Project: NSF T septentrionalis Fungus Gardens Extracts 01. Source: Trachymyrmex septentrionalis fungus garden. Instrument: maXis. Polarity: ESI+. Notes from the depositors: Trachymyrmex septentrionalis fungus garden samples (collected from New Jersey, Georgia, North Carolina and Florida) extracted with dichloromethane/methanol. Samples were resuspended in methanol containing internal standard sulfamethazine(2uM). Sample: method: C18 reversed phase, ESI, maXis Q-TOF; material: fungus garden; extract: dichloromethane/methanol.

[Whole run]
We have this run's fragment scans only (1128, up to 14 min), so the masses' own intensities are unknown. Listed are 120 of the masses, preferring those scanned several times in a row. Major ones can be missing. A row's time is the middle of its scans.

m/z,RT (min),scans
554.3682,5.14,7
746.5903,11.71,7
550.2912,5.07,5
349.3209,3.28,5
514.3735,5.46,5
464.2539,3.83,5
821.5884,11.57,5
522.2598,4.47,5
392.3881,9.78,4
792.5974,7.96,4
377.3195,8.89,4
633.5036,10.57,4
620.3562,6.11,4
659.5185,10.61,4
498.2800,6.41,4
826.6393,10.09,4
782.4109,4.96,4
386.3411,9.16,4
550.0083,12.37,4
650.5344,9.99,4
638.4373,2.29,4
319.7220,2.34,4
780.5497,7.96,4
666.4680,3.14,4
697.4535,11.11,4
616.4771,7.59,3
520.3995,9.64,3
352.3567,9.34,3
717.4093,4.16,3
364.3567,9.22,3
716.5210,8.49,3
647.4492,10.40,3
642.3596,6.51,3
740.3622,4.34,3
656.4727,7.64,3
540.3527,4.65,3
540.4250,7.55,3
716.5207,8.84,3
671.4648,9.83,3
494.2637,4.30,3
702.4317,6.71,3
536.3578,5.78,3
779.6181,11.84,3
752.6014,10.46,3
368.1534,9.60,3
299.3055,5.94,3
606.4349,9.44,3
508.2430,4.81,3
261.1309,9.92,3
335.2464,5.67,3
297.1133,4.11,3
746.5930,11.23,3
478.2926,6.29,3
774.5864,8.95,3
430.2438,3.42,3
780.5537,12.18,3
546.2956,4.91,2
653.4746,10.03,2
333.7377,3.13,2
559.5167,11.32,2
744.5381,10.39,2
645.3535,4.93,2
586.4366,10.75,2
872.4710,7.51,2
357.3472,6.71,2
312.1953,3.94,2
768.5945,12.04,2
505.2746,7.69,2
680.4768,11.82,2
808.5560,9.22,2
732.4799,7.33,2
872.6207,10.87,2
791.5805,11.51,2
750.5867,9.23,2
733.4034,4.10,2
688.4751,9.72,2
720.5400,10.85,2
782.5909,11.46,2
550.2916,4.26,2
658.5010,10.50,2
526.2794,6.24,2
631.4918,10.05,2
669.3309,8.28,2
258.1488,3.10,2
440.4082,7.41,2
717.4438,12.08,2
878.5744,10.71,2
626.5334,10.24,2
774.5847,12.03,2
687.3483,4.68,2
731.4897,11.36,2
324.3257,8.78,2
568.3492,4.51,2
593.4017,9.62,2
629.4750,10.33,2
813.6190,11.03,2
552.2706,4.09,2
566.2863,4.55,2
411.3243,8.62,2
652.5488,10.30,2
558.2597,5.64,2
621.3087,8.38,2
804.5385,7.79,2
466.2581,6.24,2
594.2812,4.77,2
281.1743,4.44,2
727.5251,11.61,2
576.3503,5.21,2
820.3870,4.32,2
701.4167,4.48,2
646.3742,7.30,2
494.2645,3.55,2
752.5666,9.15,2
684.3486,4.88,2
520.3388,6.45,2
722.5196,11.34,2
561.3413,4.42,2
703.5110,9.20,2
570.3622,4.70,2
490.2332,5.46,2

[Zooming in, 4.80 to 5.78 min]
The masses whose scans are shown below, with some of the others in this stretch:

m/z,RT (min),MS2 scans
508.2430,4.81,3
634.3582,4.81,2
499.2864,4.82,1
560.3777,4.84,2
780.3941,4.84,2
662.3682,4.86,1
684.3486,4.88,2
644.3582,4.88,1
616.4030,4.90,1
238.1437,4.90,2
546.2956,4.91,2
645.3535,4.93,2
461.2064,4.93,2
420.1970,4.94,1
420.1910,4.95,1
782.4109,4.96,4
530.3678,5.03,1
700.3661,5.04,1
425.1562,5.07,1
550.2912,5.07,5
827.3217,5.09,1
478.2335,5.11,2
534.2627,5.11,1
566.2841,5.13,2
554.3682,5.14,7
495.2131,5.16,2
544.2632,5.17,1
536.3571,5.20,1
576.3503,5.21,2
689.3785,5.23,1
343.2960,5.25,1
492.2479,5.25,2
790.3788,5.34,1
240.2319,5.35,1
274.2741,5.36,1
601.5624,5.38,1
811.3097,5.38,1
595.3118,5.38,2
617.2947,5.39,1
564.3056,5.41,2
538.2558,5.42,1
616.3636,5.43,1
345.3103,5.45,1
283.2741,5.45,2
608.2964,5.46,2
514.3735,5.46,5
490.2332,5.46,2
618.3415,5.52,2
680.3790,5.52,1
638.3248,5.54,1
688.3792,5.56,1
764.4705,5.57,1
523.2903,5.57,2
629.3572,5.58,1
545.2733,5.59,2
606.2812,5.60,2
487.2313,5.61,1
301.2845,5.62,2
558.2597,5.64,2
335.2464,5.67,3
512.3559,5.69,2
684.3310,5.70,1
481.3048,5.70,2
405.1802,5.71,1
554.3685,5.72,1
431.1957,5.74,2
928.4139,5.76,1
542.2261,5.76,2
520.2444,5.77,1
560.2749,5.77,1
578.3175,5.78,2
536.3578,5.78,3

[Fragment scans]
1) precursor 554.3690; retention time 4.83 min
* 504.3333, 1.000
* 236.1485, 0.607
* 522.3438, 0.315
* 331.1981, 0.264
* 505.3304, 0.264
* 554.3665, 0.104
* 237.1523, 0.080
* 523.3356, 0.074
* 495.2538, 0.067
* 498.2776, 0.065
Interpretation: Best ion formula, uncertain: C30H52NO8+.
Annotated peaks:
  m/z 554.3665 C30H52NO8+ precursor
  m/z 522.3438 C29H48NO7+ loss of CH4O
  m/z 504.3333 C29H46NO6+
  m/z 236.1485 C10H22NO5+

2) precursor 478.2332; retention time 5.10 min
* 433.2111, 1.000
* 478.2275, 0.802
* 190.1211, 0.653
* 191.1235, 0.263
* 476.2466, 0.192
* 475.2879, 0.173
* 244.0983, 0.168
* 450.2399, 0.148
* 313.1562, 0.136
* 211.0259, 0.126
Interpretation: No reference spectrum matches. Formula: undetermined. Neutral losses: CO to 450.2399, CH3NO to 433.2111.

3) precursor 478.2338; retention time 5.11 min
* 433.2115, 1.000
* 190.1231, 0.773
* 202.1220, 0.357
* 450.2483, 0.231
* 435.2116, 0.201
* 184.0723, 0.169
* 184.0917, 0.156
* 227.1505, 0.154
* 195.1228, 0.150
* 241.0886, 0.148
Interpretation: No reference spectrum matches. Tentative formulas, best first: C27H32N3O5+, score 0.16. Neutral losses: CH3NO to 433.2115.

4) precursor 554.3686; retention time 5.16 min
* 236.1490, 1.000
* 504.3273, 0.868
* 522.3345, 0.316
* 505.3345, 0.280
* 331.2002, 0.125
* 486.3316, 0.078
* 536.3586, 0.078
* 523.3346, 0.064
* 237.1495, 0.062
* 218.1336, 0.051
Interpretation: Best ion formula, uncertain: C30H52NO8+. Another ion of the same compound would help confirm this.

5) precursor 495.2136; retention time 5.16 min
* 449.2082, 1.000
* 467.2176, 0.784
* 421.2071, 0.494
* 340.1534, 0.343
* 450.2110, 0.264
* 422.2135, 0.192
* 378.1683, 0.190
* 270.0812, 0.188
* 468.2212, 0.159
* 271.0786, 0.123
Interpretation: Composition C27H31N2O7+; not identified further. Class: Carboxylic acids and derivatives. This scan alone may not settle the call.
Annotated peaks:
  m/z 467.2176 C26H31N2O6+ loss of CO
  m/z 449.2082 C26H29N2O5+ loss of CH2O2
  m/z 378.1683 C23H24NO4+
  m/z 340.1534 C20H22NO4+

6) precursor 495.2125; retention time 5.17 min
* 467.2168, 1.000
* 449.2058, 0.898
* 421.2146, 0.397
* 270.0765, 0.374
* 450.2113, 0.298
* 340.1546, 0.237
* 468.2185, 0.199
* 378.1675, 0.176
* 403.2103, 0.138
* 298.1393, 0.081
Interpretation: Composition C27H31N2O7+; not identified further. Class: Carboxylic acids and derivatives.
Annotated peaks:
  m/z 467.2168 C26H31N2O6+ loss of CO
  m/z 449.2058 C26H29N2O5+ loss of CH2O2
  m/z 378.1675 C20H26O7+•
  m/z 340.1546 C20H22NO4+
  m/z 270.0765 C15H12NO4+

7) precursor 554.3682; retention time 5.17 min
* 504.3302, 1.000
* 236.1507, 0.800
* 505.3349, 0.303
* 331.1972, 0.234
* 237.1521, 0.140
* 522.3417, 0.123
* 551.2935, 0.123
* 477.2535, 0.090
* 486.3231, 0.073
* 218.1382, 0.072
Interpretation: Best ion formula, uncertain: C30H52NO8+. Another ion of the same compound would help confirm this.

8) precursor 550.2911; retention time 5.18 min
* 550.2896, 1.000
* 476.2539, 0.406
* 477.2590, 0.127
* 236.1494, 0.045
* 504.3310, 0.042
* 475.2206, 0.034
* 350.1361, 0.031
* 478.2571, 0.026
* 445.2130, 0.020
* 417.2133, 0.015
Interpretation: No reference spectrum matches. Tentative formulas, best first: C27H46NNaO7P+, score 0.15.

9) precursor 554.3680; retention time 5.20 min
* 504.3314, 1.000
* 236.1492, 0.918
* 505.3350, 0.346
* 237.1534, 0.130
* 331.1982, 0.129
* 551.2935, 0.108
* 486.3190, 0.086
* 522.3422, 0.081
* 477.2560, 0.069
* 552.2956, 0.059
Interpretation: Best ion formula, uncertain: C30H52NO8+. Another ion of the same compound would help confirm this.
Annotated peaks:
  m/z 522.3422 C29H48NO7+ loss of CH4O
  m/z 504.3314 C29H46NO6+
  m/z 486.3190 C29H44NO5+
  m/z 236.1492 C10H22NO5+

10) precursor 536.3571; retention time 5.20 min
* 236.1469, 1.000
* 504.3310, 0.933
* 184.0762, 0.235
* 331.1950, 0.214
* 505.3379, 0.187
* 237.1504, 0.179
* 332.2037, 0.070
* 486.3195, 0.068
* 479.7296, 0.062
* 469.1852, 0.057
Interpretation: Best ion formula, uncertain: C30H50NO7+. This scan alone may not settle the call.

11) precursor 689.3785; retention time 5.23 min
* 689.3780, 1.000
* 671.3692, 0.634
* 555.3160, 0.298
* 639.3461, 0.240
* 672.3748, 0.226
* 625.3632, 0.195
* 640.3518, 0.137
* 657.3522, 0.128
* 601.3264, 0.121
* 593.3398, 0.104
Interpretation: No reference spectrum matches. Formula: undetermined. Neutral losses: H2O to 671.3692, CH4O to 657.3522, CH2O2 + H2O to 625.3632.

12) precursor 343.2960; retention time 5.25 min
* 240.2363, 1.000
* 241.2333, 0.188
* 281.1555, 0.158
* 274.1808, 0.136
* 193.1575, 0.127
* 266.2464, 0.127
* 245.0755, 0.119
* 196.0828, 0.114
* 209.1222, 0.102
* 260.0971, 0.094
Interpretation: Best ion formula, uncertain: C19H39N2O3+. Much of the strong signal is not assigned to this ion.

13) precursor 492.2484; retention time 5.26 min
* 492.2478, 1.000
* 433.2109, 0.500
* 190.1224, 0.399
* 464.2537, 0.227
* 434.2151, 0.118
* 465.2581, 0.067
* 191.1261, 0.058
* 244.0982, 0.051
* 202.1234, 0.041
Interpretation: Likely formula C28H33N3O5 ([M+H]+, ion C28H34N3O5+).
Structure candidates for C28H33N3O5 [M+H]+, most likely first:
  0.07 Paraherquamide H, CC1CC(=O)N2CC34CC5(C(O)=Nc6c5ccc5c6OC=CC(C)(C)O5)C(C)(C)C3CC12C(=O)N4C
  0.06 Mangrovamide D, CC1CC23CC4C(CN2C1=O)(CC1(C(=O)Nc2c1ccc1c2C(=O)CC(C)(C)O1)C4(C)C)N(C)C3=O
  0.04 Paraherquamide D, CN1C(=O)C23CC4C1(CN2CCC31CO1)CC1(C(=O)Nc2c1ccc1c2OC=CC(C)(C)O1)C4(C)C
  0.83 not listed
Annotated peaks:
  m/z 492.2478 C28H34N3O5+ precursor
  m/z 464.2537 C27H34N3O4+ loss of CO
  m/z 433.2109 C26H29N2O4+ loss of C2H5NO
  m/z 244.0982 C17H12N2+•
  m/z 202.1234 C13H16NO+
  m/z 190.1224 C12H16NO+

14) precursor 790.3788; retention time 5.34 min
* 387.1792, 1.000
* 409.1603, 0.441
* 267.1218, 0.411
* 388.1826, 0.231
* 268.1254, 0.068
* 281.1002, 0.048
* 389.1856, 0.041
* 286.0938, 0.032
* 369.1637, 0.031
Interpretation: Best ion formula, uncertain: C44H56NO12+. Another ion of the same compound would help confirm this.
Annotated peaks:
  m/z 409.1603 C31H21O+
  m/z 387.1792 C22H27O6+
  m/z 267.1218 C14H19O5+

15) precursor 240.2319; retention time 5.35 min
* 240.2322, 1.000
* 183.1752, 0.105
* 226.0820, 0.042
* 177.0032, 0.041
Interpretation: Best ion formula, uncertain: C15H30NO+.

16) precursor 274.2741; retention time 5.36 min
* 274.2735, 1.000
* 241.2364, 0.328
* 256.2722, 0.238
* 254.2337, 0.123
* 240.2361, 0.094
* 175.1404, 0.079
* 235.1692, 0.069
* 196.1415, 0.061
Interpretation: Best ion formula, uncertain: C16H36NO2+.

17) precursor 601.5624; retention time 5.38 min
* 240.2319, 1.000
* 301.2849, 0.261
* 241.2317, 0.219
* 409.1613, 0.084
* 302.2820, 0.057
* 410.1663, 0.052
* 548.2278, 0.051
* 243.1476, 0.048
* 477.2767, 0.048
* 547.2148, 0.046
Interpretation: Best ion formula, uncertain: C34H73N4O4+. This scan alone may not settle the call.
Annotated peaks:
  m/z 301.2849 C17H37N2O2+
  m/z 240.2319 C15H30NO+

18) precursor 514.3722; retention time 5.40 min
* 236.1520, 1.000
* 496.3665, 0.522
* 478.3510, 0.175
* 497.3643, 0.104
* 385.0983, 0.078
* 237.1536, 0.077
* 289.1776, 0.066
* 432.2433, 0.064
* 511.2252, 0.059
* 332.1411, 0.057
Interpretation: Best ion formula, uncertain: C28H52NO7+. This scan alone may not settle the call. Much of the strong signal is not assigned to this ion.

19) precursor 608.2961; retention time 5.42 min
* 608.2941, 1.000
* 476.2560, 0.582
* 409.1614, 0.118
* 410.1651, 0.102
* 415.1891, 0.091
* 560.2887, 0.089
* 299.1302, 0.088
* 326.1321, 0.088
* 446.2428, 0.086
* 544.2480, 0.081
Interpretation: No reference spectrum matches. Formula: undetermined. Neutral losses: C5H8O4 to 476.2560, C6H10O5 to 446.2428.

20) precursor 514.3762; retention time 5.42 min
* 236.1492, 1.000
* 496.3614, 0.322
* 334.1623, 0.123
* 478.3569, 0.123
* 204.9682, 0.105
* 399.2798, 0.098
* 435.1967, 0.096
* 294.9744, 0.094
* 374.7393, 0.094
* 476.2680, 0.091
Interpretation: Best ion formula, uncertain: C28H52NO7+. This scan alone may not settle the call.
Annotated peaks:
  m/z 496.3614 C28H50NO6+ loss of H2O
  m/z 236.1492 C10H22NO5+

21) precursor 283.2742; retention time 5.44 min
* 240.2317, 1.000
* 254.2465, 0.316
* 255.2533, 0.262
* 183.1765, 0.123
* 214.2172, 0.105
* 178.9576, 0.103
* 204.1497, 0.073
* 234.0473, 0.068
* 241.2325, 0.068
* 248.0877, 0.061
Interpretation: Best ion formula, uncertain: C17H35N2O+. This scan alone may not settle the call.
Annotated peaks:
  m/z 254.2465 C16H32NO+ loss of CH3N
  m/z 240.2317 C15H30NO+ loss of C2H5N
  m/z 214.2172 C13H28NO+ loss of C4H7N

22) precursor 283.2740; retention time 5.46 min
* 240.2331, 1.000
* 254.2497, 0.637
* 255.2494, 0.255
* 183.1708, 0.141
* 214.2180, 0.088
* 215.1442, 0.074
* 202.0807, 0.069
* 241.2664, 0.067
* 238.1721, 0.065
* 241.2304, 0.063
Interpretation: Composition C17H35N2O+; not identified further. This scan alone may not settle the call.

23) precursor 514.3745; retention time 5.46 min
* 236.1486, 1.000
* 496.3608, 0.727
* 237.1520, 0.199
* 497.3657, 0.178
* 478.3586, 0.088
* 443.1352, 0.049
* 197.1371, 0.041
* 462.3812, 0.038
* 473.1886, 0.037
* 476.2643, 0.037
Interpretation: Best ion formula, uncertain: C28H52NO7+.
Annotated peaks:
  m/z 496.3608 C28H50NO6+ loss of H2O
  m/z 236.1486 C10H22NO5+

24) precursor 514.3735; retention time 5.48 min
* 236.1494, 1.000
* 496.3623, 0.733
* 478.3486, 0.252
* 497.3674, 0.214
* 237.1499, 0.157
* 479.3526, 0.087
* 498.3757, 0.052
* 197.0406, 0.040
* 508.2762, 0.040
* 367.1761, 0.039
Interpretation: Best ion formula, uncertain: C28H52NO7+. This scan alone may not settle the call.
Annotated peaks:
  m/z 496.3623 C28H50NO6+ loss of H2O
  m/z 236.1494 C10H22NO5+

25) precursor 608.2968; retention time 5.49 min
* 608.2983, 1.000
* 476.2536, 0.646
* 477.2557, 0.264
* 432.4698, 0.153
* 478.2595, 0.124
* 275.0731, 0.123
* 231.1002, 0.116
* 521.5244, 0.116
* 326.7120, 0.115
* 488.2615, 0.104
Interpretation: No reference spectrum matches. Formula: undetermined. Neutral losses: C5H8O4 to 476.2536.

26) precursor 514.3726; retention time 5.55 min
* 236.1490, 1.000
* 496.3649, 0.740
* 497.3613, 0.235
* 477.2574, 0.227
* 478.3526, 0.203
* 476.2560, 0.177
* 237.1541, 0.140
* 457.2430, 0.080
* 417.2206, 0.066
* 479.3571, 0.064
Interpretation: Best ion formula, uncertain: C28H52NO7+. This scan alone may not settle the call.
Annotated peaks:
  m/z 496.3649 C28H50NO6+ loss of H2O
  m/z 478.3526 C28H48NO5+ loss of 2 H2O
  m/z 236.1490 C10H22NO5+

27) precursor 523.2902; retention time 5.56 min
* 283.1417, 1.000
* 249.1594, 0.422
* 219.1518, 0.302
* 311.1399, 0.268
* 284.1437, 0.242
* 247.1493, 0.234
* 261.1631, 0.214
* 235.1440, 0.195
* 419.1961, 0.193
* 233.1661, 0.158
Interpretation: Best ion formula, uncertain: C29H39N4O5+. This scan alone may not settle the call.
Annotated peaks:
  m/z 419.1961 C25H27N2O4+
  m/z 311.1399 C18H19N2O3+
  m/z 283.1417 C14H21NO5+•
  m/z 261.1631 C20H21+
  m/z 249.1594 C14H21N2O2+
  m/z 235.1440 C13H19N2O2+

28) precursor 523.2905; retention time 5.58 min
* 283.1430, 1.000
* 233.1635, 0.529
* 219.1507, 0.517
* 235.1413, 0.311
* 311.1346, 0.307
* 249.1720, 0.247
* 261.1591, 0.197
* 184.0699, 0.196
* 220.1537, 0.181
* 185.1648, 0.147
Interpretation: Best ion formula, uncertain: C29H39N4O5+.
Annotated peaks:
  m/z 311.1346 C13H19N4O5+
  m/z 283.1430 C17H19N2O2+
  m/z 261.1591 C15H21N2O2+
  m/z 185.1648 C10H21N2O+

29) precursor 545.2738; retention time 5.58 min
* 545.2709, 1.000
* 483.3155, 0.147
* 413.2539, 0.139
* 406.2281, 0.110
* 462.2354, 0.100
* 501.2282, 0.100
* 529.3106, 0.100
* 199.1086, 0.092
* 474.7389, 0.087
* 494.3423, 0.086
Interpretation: Best ion formula, uncertain: C29H38N4NaO5+. Another ion of the same compound would help confirm this.

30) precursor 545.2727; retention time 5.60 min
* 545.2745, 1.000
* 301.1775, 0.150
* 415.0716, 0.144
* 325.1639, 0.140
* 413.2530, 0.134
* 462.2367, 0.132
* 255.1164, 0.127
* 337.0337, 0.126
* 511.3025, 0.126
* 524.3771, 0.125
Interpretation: Best ion formula, uncertain: C29H38N4NaO5+. Another ion of the same compound would help confirm this.

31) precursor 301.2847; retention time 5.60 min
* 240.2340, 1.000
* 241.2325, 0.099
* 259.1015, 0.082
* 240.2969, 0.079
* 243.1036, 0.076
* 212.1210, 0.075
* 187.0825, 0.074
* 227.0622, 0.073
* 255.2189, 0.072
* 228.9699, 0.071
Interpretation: Best ion formula, uncertain: C17H37N2O2+. This scan alone may not settle the call.

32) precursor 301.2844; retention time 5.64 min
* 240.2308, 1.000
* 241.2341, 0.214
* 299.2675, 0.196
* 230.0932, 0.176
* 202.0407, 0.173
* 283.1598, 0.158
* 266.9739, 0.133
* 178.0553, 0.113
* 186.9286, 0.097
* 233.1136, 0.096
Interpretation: Best ion formula, uncertain: C17H37N2O2+.

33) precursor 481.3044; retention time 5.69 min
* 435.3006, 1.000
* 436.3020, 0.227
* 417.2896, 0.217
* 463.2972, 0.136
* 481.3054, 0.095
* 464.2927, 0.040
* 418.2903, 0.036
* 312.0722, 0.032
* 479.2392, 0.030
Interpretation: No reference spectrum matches. Tentative formulas, best first: C29H41N2O4+, score 0.71. Top candidate: [M+H]+ of C29H40N2O4. Under C29H41N2O4+: fragments: 463.2972 C29H39N2O3+, 435.3006 C28H39N2O2+, 417.2896 C28H37N2O+. Neutral losses: CH2O2 to 435.3006, CH2O2 + H2O to 417.2896.

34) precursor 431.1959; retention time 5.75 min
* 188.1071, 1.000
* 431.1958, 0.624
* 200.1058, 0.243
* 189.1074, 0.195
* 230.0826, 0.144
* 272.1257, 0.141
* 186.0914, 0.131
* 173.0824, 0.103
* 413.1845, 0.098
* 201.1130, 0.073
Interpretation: Best ion formula, uncertain: C26H27N2O4+.
Annotated peaks:
  m/z 431.1958 C26H27N2O4+ precursor
  m/z 413.1845 C26H25N2O3+ loss of H2O
  m/z 230.0826 C16H10N2+•
  m/z 200.1058 C13H14NO+
  m/z 188.1071 C12H14NO+
  m/z 186.0914 C12H12NO+

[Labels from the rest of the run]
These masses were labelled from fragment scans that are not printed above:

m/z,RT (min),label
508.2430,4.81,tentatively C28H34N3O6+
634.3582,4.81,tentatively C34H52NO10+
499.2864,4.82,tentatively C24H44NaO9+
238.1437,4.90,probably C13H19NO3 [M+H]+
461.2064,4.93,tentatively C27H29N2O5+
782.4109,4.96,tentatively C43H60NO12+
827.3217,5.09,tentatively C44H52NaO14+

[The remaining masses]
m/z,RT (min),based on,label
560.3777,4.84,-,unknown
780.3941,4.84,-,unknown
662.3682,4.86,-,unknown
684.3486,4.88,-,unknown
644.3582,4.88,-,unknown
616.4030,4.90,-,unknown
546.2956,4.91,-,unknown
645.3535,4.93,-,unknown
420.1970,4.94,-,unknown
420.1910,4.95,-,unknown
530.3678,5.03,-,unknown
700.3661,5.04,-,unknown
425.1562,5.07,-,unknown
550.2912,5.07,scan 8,unknown
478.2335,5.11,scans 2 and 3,unknown
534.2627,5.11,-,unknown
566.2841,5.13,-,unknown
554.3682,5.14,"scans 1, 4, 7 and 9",tentatively C30H52NO8+
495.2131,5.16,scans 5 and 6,probably C27H31N2O7+
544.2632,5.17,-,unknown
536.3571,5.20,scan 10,tentatively C30H50NO7+
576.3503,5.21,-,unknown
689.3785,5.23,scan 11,unknown
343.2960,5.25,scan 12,tentatively C19H39N2O3+ (the spectrum may be mixed)
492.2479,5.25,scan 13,probably C28H33N3O5 [M+H]+
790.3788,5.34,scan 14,tentatively C44H56NO12+
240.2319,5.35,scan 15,tentatively C15H30NO+
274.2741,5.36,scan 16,tentatively C16H36NO2+
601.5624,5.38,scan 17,tentatively C34H73N4O4+
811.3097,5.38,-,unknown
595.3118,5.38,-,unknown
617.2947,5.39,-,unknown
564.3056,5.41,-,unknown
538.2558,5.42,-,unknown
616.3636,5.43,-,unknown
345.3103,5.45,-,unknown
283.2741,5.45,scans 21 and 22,tentatively C17H35N2O+
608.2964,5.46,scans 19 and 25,unknown
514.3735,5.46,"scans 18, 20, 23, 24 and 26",tentatively C28H52NO7+ (the spectrum may be mixed)
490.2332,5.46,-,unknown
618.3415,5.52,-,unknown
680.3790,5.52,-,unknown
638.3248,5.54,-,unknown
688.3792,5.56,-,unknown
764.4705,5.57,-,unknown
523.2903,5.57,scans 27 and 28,tentatively C29H39N4O5+
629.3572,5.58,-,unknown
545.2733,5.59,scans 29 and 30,tentatively C29H38N4NaO5+
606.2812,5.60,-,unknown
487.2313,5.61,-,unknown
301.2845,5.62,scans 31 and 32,tentatively C17H37N2O2+
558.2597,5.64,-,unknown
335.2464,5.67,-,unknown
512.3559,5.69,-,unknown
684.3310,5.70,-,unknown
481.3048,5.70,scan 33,unknown
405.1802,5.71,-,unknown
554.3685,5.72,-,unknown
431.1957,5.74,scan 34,tentatively C26H27N2O4+
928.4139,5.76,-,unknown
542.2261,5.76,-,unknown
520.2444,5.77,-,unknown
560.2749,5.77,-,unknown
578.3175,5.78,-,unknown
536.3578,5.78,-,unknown